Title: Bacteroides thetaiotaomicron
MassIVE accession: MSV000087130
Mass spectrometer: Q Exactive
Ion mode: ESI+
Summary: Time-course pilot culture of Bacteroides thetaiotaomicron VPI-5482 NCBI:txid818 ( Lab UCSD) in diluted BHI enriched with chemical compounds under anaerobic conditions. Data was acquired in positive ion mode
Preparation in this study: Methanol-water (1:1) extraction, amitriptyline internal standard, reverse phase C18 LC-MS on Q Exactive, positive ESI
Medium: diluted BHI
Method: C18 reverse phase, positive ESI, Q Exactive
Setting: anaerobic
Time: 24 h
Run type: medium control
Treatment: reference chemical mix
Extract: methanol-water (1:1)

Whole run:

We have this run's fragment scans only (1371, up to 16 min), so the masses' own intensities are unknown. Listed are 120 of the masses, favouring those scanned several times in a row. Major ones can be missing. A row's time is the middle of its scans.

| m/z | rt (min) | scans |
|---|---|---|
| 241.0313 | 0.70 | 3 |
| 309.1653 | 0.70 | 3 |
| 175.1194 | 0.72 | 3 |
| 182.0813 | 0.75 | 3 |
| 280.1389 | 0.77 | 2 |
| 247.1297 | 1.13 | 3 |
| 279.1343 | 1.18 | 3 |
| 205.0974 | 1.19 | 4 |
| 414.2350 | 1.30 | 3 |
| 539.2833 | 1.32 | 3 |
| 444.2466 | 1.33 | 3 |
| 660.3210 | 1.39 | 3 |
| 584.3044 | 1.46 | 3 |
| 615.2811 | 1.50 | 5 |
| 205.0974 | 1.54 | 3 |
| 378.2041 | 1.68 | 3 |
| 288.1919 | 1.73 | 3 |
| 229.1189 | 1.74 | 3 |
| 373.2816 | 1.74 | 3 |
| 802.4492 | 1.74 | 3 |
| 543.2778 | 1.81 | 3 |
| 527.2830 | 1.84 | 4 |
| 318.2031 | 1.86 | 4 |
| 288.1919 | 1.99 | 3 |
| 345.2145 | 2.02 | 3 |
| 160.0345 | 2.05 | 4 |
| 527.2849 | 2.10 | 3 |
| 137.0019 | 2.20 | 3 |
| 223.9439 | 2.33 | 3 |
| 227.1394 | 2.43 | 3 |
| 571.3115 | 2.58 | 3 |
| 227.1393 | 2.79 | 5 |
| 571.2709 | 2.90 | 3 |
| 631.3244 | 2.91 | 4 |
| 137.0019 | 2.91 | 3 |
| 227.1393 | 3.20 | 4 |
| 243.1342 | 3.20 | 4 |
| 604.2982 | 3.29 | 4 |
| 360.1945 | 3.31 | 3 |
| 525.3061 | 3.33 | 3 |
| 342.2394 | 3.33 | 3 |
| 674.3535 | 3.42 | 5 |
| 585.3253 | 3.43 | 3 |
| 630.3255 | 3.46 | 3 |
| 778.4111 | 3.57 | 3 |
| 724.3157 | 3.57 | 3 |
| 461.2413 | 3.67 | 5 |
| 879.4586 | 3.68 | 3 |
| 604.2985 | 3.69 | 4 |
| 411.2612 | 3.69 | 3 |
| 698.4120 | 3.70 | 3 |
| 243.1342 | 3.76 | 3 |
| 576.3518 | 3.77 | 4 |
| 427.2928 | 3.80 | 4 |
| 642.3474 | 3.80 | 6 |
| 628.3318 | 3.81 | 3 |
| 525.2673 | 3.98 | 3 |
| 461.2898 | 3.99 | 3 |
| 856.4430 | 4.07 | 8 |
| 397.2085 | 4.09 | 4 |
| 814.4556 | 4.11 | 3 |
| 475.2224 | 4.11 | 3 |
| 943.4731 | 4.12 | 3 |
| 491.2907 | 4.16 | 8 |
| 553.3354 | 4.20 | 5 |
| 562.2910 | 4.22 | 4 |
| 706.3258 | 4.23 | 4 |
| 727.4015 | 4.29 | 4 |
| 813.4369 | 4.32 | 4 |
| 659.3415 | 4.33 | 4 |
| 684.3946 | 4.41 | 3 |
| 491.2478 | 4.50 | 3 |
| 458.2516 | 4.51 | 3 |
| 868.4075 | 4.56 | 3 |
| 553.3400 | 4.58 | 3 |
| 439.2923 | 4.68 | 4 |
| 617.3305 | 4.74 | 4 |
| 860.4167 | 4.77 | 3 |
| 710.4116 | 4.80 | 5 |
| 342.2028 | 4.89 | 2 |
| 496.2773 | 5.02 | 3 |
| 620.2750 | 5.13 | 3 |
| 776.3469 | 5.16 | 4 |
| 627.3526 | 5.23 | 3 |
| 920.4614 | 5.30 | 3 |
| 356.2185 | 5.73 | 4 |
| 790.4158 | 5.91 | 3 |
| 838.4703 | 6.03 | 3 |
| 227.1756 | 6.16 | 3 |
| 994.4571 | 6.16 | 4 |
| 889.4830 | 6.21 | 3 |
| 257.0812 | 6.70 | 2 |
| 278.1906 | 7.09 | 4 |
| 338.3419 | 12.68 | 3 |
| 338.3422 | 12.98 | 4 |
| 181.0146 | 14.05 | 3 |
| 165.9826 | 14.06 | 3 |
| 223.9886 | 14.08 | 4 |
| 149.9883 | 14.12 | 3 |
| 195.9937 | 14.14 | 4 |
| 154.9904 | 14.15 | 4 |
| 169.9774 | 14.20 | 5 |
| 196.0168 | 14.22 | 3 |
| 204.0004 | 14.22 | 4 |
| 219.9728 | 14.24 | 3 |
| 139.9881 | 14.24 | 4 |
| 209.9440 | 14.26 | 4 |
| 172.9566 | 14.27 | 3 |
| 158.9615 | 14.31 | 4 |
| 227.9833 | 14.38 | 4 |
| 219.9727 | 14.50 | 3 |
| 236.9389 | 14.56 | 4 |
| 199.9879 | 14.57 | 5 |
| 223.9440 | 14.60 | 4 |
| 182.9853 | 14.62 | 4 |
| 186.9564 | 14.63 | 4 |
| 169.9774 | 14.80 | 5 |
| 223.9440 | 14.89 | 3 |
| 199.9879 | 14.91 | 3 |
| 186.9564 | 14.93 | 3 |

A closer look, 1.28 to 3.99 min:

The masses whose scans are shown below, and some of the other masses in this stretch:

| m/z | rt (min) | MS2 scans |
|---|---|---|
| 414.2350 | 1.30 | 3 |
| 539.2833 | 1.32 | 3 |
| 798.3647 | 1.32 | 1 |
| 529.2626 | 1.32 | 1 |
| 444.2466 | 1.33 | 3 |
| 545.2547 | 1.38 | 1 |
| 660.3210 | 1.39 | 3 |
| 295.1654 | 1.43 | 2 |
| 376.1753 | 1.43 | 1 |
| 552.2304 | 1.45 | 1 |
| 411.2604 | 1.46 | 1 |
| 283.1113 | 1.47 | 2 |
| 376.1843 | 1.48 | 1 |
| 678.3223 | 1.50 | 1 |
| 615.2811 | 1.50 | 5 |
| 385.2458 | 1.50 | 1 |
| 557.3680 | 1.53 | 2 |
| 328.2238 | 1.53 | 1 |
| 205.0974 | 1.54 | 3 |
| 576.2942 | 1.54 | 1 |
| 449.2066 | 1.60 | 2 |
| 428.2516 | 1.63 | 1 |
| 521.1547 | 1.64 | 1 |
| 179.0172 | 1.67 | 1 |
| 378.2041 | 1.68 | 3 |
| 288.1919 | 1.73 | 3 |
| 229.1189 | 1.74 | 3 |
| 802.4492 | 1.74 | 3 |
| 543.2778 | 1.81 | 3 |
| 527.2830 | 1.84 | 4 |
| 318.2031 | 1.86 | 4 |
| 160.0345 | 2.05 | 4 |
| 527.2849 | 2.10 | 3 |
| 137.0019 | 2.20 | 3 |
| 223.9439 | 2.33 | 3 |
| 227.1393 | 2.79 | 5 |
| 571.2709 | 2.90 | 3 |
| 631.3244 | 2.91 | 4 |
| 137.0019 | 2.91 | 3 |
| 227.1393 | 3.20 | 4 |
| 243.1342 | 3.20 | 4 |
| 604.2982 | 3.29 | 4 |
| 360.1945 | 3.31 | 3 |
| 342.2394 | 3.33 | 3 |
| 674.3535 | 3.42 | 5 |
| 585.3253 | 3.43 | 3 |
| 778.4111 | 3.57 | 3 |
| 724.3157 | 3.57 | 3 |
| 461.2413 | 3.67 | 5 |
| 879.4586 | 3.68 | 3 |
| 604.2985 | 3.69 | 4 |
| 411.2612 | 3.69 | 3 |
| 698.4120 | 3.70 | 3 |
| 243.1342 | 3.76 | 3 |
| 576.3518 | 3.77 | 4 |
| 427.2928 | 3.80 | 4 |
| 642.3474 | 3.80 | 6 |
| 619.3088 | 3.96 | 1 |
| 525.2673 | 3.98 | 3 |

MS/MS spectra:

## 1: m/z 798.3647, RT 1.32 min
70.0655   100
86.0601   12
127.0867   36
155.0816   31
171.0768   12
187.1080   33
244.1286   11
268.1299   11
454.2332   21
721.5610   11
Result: Tentative composition C33H52N9O14+. Estimated probability 0.67.
Fragment ions:
70.0655 C4H8N+
86.0601 C4H8NO+
127.0867 C6H11N2O+
155.0816 C7H11N2O2+
171.0768 C7H11N2O3+
187.1080 C8H15N2O3+
244.1286 C10H18N3O4+
454.2332 C25H32N3O5+

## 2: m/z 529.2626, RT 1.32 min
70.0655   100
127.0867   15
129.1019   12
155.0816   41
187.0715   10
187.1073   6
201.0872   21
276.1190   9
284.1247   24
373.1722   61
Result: C22H37N6O9+; most likely C22H36N6O9 as [M+H]+. No structure assigned. Estimated probability 0.88.
Fragment ions:
70.0655 C4H8N+
127.0867 C6H11N2O+
129.1019 C6H13N2O+
155.0816 C7H11N2O2+
187.0715 C7H11N2O4+
187.1073 C8H15N2O3+
201.0872 C8H13N2O4+
276.1190 C10H18N3O6+
284.1247 C12H18N3O5+
373.1722 C15H25N4O7+

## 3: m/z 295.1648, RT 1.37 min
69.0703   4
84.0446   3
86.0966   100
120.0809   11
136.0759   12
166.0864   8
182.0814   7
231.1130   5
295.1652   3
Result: [M+H]+ of C15H22N2O4; a weak lead is H-Leu-Tyr-OH, CC(C)CC(N)C(=O)NC(Cc1ccc(O)cc1)C(=O)O or something close to it. Estimated probability 0.56.
Fragment ions:
69.0703 C5H9+
86.0966 C5H12N+
120.0809 C8H10N+
136.0759 C8H10NO+
166.0864 C9H12NO2+
182.0814 C9H12NO3+
231.1130 C13H15N2O2+
295.1652 C15H23N2O4+ (precursor)

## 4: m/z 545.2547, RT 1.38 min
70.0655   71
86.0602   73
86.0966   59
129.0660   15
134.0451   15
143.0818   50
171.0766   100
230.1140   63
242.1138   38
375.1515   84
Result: Tentative composition C22H37N6O10+. This scan alone may not settle the call. Estimated probability 0.70.
Fragment ions:
70.0655 C4H8N+
86.0602 C4H8NO+
86.0966 C5H12N+
129.0660 C5H9N2O2+
134.0451 C4H8NO4+
143.0818 C6H11N2O2+
171.0766 C7H11N2O3+
230.1140 C9H16N3O4+
242.1138 C10H16N3O4+
375.1515 C14H23N4O8+

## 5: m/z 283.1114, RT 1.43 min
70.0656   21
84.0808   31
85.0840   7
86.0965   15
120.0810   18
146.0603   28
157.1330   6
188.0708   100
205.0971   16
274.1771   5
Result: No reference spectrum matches. Tentative formulas, best first: C13H19N2O3S+ 0.50. Top candidate: [M+H]+ of C13H18N2O3S. If C13H19N2O3S+: fragments: 205.0971 C11H13N2O2+, 188.0708 C11H10NO2+, 146.0603 C9H8NO+, 120.0810 C8H10N+, 86.0965 C5H12N+, 84.0808 C5H10N+, 70.0656 C4H8N+.

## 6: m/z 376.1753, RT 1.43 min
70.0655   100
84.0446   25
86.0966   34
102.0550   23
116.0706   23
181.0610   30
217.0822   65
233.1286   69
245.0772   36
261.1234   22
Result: Tentative composition C20H26NO6+. This spectrum alone may not be enough to confirm it. Estimated probability 0.54.

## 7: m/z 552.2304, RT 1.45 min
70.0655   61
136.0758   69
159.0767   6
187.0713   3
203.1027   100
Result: [M+H]+ of C24H33N5O10; a weak lead is CC(NC(=O)C(N)CC(=O)O)C(=O)NC(Cc1ccc(O)cc1)C(=O)N1CCCC1C(=O)NC(CO)C(=O)O or something close to it. Estimated probability 0.52. Class: Polypeptides.
Fragment ions:
70.0655 C4H8N+
136.0758 C8H10NO+
159.0767 C6H11N2O3+
203.1027 C8H15N2O4+
Structure candidates for C24H33N5O10 [M+H]+, most likely first:
CC(NC(=O)C(N)CC(=O)O)C(=O)NC(Cc1ccc(O)cc1)C(=O)N1CCCC1C(=O)NC(CO)C(=O)O: 24%
NCC(=O)NC(CCC(=O)O)C(=O)NC(Cc1ccc(O)cc1)C(=O)N1CCCC1C(=O)NC(CO)C(=O)O (in silico): 3%
something else: 73%

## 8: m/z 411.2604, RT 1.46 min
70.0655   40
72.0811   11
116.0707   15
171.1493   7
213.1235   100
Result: [M+H]+ of C20H34N4O5; probably CC(C)C(N)C(=O)NC(C(=O)N1CCCC1C(=O)N1CCCC1C(=O)O)C(C)C or a near isomer. Estimated probability 0.76.
Fragment ions:
70.0655 C4H8N+
72.0811 C4H10N+
116.0707 C5H10NO2+
171.1493 C9H19N2O+
213.1235 C10H17N2O3+

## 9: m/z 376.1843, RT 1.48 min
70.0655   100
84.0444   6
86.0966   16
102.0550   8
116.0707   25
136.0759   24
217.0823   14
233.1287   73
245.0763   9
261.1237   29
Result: Tentative composition C17H27N3NaO5+. This ion alone may not settle the call. Estimated probability 0.71.
Fragment ions:
70.0655 C4H8N+
84.0444 C4H6NO+
86.0966 C5H12N+
102.0550 C4H8NO2+
116.0707 C5H10NO2+
136.0759 C8H10NO+
217.0823 C8H13N2O5+
233.1287 C13H17N2O2+
261.1237 C14H17N2O3+

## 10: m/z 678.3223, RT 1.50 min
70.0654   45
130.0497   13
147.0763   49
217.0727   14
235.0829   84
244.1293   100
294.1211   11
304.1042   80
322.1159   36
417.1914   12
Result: Tentative composition C29H44N9O10+. Estimated probability 0.85.
Fragment ions:
70.0654 C4H8N+
130.0497 C5H8NO3+
147.0763 C5H11N2O3+
217.0727 C10H9N4O2+
235.0829 C10H11N4O3+
244.1293 C10H18N3O4+
304.1042 C13H14N5O4+

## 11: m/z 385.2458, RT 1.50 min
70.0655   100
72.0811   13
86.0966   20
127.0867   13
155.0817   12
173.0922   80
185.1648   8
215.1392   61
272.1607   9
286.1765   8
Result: C18H33N4O5+; most likely C18H32N4O5 as [M+H]+. No structure assigned. Estimated probability 0.85.
Fragment ions:
70.0655 C4H8N+
72.0811 C4H10N+
86.0966 C5H12N+
127.0867 C6H11N2O+
155.0817 C7H11N2O2+
173.0922 C7H13N2O3+
185.1648 C10H21N2O+
215.1392 C10H19N2O3+
272.1607 C12H22N3O4+
286.1765 C13H24N3O4+ (loss of C5H9NO)

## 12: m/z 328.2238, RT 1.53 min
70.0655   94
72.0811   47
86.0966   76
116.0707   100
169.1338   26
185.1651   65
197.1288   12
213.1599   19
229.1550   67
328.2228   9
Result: C16H30N3O4+; most likely C16H29N3O4 as [M+H]+. No structure assigned. Estimated probability 0.98.
Fragment ions:
70.0655 C4H8N+
72.0811 C4H10N+
86.0966 C5H12N+
116.0707 C5H10NO2+
169.1338 C9H17N2O+
185.1651 C10H21N2O+
197.1288 C10H17N2O2+
213.1599 C11H21N2O2+
229.1550 C11H21N2O3+ (loss of C5H9NO)
328.2228 C16H30N3O4+ (precursor)
Structure candidates for C16H29N3O4 [M+H]+, most likely first:
Ile-Val-Pro, CCC(C)C(N)C(=O)NC(C(=O)N1CCCC1C(=O)O)C(C)C: 14%
Leu-Val-Pro, CC(C)CC(N)C(=O)NC(C(=O)N1CCCC1C(=O)O)C(C)C: 6%
Val-Ile-Pro, CCC(C)C(NC(=O)C(N)C(C)C)C(=O)N1CCCC1C(=O)O: 6%
something else: 74%

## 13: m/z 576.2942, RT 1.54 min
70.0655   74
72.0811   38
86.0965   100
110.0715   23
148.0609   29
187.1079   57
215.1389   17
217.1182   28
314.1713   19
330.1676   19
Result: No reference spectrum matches. Formula: undetermined. Fragments with one fitting formula: 148.0609 C5H10NO4+, 110.0715 C5H8N3+, 86.0965 C5H12N+, 72.0811 C4H10N+, 70.0655 C4H8N+.

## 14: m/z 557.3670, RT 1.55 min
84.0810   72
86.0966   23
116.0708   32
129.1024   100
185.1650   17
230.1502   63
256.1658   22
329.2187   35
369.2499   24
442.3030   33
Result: [M+H]+ of C26H48N6O7; a weak lead is CCC(C)C(NC(=O)C(NC(=O)C(CCCCN)NC(=O)C(N)C(C)O)C(C)C)C(=O)N1CCCC1C(=O)O or something close to it. Estimated probability 0.51.
Fragment ions:
84.0810 C5H10N+
86.0966 C5H12N+
116.0708 C5H10NO2+
129.1024 C6H13N2O+
185.1650 C10H21N2O+
230.1502 C10H20N3O3+
256.1658 C12H22N3O3+
329.2187 C15H29N4O4+
369.2499 C18H33N4O4+
442.3030 C21H40N5O5+
Structure candidates for C26H48N6O7 [M+H]+, most likely first:
CCC(C)C(NC(=O)C(NC(=O)C(CCCCN)NC(=O)C(N)C(C)O)C(C)C)C(=O)N1CCCC1C(=O)O: 14%
something else: 86%

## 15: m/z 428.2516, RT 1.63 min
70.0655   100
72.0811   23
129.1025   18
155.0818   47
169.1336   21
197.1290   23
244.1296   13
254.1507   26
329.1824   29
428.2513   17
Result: C19H34N5O6+; most likely C19H33N5O6 as [M+H]+. No structure assigned. Estimated probability 0.84. Class: Polypeptides. This scan alone may not settle the call.
Fragment ions:
70.0655 C4H8N+
72.0811 C4H10N+
129.1025 C6H13N2O+
155.0818 C7H11N2O2+
169.1336 C9H17N2O+
197.1290 C10H17N2O2+
244.1296 C10H18N3O4+
254.1507 C12H20N3O3+
329.1824 C14H25N4O5+ (loss of C5H9NO)
428.2513 C19H34N5O6+ (precursor)
Structure candidates for C19H33N5O6 [M+H]+, most likely first:
CC(C)C(N)C(=O)N1CCCC1C(=O)NCC(=O)NC(C(=O)NCC(=O)O)C(C)C: 49%
something else: 51%

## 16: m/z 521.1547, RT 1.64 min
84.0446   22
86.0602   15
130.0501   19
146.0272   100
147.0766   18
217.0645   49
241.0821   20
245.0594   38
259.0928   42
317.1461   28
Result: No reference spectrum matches. Formula: undetermined. Fragments with one fitting formula: 147.0766 C5H11N2O3+, 130.0501 C5H8NO3+, 86.0602 C4H8NO+, 84.0446 C4H6NO+.

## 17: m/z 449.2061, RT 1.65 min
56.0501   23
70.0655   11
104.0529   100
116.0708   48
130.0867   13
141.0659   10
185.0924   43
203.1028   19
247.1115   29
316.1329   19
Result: [M+H]+ of C18H32N4O7S; a weak lead is CSCCC(NC(=O)C(NC(=O)C(N)C(C)O)C(C)O)C(=O)N1CCCC1C(=O)O or something close to it. Estimated probability 0.56.
Fragment ions:
56.0501 C3H6N+
70.0655 C4H8N+
104.0529 C4H10NS+
116.0708 C5H10NO2+
130.0867 C6H12NO2+
141.0659 C6H9N2O2+
185.0924 C8H13N2O3+
203.1028 C8H15N2O4+
247.1115 C10H19N2O3S+
316.1329 C13H22N3O4S+

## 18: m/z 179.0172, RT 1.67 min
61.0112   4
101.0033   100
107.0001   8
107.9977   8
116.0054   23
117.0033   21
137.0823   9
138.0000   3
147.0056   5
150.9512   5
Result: Tentative composition C4H12NaO2S2+. This scan alone may not settle the call. Estimated probability 0.84.
Fragment ions:
61.0112 C2H5S+
101.0033 C2H6NaOS+ (loss of C2H6OS)

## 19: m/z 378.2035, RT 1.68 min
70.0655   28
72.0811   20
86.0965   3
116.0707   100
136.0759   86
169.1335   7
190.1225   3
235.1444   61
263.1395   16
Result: C19H28N3O5+; most likely C19H27N3O5 as [M+H]+. No structure assigned. Estimated probability 1.00.
Fragment ions:
70.0655 C4H8N+
72.0811 C4H10N+
116.0707 C5H10NO2+
136.0759 C8H10NO+
169.1335 C9H17N2O+
235.1444 C13H19N2O2+
263.1395 C14H19N2O3+
Structure candidates for C19H27N3O5 [M+H]+, most likely first:
Val-Tyr-Pro, CC(C)C(N)C(=O)NC(Cc1ccc(O)cc1)C(=O)N1CCCC1C(=O)O: 27%
Tyr-Val-Pro, CC(C)C(NC(=O)C(N)Cc1ccc(O)cc1)C(=O)N1CCCC1C(=O)O: 20%
something else: 53%

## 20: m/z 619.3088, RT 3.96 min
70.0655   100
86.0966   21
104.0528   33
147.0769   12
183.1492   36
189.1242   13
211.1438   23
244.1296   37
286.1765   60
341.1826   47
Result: Tentative composition C29H43N6O9+. This spectrum alone may not be enough to confirm it. Estimated probability 0.55.
Fragment ions:
70.0655 C4H8N+
86.0966 C5H12N+
147.0769 C5H11N2O3+
183.1492 C10H19N2O+
189.1242 C8H17N2O3+
211.1438 C11H19N2O2+
244.1296 C10H18N3O4+
286.1765 C13H24N3O4+
341.1826 C15H25N4O5+

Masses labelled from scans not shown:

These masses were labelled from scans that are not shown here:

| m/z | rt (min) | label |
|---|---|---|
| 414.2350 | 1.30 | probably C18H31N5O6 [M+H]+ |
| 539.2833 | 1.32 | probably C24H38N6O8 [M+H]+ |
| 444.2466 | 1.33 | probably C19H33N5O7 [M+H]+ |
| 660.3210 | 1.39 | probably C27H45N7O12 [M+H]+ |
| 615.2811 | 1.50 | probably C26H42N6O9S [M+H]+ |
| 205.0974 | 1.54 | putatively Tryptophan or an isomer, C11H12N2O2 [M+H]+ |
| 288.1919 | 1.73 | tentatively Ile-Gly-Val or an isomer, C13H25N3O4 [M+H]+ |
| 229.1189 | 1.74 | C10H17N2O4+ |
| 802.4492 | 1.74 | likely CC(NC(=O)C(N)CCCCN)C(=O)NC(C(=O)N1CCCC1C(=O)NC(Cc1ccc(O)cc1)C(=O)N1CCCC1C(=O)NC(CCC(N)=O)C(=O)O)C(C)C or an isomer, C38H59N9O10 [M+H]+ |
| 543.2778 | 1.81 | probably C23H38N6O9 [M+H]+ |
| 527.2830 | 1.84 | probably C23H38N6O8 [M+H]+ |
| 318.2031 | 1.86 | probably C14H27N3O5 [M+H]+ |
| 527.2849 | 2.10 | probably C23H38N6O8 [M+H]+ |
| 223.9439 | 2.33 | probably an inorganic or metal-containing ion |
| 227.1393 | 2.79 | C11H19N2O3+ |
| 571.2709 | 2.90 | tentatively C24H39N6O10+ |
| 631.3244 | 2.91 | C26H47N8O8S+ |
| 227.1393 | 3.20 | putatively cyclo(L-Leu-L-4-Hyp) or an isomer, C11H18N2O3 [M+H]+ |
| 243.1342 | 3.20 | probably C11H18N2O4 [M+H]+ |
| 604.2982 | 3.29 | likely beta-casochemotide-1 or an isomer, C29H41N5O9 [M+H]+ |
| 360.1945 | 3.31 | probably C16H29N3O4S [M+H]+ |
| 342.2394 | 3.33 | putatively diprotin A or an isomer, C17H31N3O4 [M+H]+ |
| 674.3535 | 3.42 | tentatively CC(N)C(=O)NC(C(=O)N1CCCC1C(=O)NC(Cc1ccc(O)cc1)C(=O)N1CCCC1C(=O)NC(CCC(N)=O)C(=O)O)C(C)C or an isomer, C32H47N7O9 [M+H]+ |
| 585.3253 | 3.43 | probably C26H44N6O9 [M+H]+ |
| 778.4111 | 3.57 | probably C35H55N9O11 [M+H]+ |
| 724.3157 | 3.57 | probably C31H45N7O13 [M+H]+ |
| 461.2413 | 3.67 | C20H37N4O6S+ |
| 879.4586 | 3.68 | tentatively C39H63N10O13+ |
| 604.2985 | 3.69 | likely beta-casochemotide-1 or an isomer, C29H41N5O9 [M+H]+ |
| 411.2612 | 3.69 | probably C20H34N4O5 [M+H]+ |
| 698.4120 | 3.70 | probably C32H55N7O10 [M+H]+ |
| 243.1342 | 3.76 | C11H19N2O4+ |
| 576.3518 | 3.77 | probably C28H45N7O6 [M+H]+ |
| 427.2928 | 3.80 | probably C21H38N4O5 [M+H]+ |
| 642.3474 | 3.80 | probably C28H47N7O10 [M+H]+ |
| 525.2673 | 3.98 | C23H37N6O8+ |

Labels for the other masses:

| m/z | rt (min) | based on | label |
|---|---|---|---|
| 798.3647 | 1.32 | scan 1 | tentatively C33H52N9O14+ |
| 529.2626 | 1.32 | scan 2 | probably C22H36N6O9 [M+H]+ |
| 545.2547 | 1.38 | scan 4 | tentatively C22H37N6O10+ |
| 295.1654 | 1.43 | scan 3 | tentatively H-Leu-Tyr-OH or an isomer, C15H22N2O4 [M+H]+ |
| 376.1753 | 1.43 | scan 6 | tentatively C20H26NO6+ |
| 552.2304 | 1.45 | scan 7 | tentatively CC(NC(=O)C(N)CC(=O)O)C(=O)NC(Cc1ccc(O)cc1)C(=O)N1CCCC1C(=O)NC(CO)C(=O)O or an isomer, C24H33N5O10 [M+H]+ |
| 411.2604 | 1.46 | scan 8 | likely CC(C)C(N)C(=O)NC(C(=O)N1CCCC1C(=O)N1CCCC1C(=O)O)C(C)C or an isomer, C20H34N4O5 [M+H]+ |
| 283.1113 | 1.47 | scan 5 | unassigned |
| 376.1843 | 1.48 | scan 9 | tentatively C17H27N3NaO5+ |
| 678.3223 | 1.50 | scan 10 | tentatively C29H44N9O10+ |
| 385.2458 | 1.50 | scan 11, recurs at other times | probably C18H32N4O5 [M+H]+ (perhaps background, or a peak's tail) |
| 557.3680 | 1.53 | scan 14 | tentatively CCC(C)C(NC(=O)C(NC(=O)C(CCCCN)NC(=O)C(N)C(C)O)C(C)C)C(=O)N1CCCC1C(=O)O or an isomer, C26H48N6O7 [M+H]+ |
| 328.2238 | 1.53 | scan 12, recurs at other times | probably C16H29N3O4 [M+H]+ (perhaps background, or a peak's tail) |
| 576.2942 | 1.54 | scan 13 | unassigned |
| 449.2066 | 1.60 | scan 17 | tentatively CSCCC(NC(=O)C(NC(=O)C(N)C(C)O)C(C)O)C(=O)N1CCCC1C(=O)O or an isomer, C18H32N4O7S [M+H]+ |
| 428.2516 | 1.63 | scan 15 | probably C19H33N5O6 [M+H]+ |
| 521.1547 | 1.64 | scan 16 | unassigned |
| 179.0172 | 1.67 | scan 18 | tentatively C4H12NaO2S2+ |
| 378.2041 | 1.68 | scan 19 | probably C19H27N3O5 [M+H]+ |
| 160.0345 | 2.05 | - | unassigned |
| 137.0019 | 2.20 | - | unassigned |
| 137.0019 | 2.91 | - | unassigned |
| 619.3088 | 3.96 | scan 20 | tentatively C29H43N6O9+ |